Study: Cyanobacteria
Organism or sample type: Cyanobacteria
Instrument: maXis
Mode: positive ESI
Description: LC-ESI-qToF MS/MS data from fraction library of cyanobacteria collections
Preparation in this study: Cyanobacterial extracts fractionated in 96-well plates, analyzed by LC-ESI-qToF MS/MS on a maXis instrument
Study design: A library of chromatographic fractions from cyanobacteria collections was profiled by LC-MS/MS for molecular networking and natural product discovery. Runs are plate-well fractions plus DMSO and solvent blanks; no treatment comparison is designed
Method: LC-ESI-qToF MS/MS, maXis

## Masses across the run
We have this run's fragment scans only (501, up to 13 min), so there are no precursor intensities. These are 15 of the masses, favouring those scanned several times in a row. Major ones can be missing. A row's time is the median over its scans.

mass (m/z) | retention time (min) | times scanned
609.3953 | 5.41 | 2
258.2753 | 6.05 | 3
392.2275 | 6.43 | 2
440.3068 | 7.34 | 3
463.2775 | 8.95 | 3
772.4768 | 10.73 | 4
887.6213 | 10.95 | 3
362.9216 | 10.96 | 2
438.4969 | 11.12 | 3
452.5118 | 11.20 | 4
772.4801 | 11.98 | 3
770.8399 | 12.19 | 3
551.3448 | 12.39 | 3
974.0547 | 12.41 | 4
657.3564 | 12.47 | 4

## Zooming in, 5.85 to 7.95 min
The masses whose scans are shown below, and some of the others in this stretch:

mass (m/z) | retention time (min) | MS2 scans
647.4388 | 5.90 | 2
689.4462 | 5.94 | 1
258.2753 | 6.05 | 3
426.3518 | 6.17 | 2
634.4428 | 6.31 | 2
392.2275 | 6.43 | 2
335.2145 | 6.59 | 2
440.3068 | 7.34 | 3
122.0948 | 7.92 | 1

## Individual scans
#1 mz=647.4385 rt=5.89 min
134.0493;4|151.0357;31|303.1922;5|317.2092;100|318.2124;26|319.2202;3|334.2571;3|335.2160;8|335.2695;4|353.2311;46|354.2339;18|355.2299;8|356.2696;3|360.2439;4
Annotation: Ion C34H63O11+, likely [M+H]+ of C34H62O11; structure open. This scan alone may not settle the call.
Chance of each structure for C34H62O11 [M+H]+: 26% Oxtoxynol-10, CC(C)(C)CC(C)(C)c1ccc(OCCOCCOCCOCCOCCOCCOCCOCCOCCOCCO)cc1; 4% CCCCCC(C)(C)c1ccc(OCCOCCOCCOCCOCCOCCOCCOCCOCCOCCO)cc1; 70% other
Peak formulas, by exact mass: 353.2311 = C20H33O5+; 335.2695 = C25H35+; 317.2092 = C20H29O3+; 303.1922 = C19H27O3+

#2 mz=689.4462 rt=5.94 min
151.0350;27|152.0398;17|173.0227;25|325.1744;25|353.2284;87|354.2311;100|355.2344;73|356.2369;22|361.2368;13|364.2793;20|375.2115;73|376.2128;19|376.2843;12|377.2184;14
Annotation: Best ion formula, uncertain: C37H61N4O8+. Another ion of the same compound would help confirm this.
Peak formulas, by exact mass: 364.2793 = C17H38N3O5+; 151.0350 = C3H7N2O5+

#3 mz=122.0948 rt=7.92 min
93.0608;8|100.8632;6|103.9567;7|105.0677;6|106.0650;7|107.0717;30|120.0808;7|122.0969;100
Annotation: Ion C8H12N+, likely [M+H]+ of C8H11N; structure open.
Chance of each structure for C8H11N [M+H]+: 15% 2,4-Dimethylaniline, Cc1ccc(N)c(C)c1; 3% 3,5-Xylidine, Cc1cc(C)cc(N)c1; 82% other
Peak formulas, by exact mass: 122.0969 = C8H12N+ precursor; 106.0650 = C7H8N+

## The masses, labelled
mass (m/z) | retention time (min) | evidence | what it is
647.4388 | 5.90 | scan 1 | probably C34H62O11 [M+H]+
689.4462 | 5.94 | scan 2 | tentatively C37H61N4O8+
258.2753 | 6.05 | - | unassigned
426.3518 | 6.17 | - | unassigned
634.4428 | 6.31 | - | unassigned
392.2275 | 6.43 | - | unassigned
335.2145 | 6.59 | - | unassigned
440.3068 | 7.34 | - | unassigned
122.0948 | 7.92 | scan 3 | probably C8H11N [M+H]+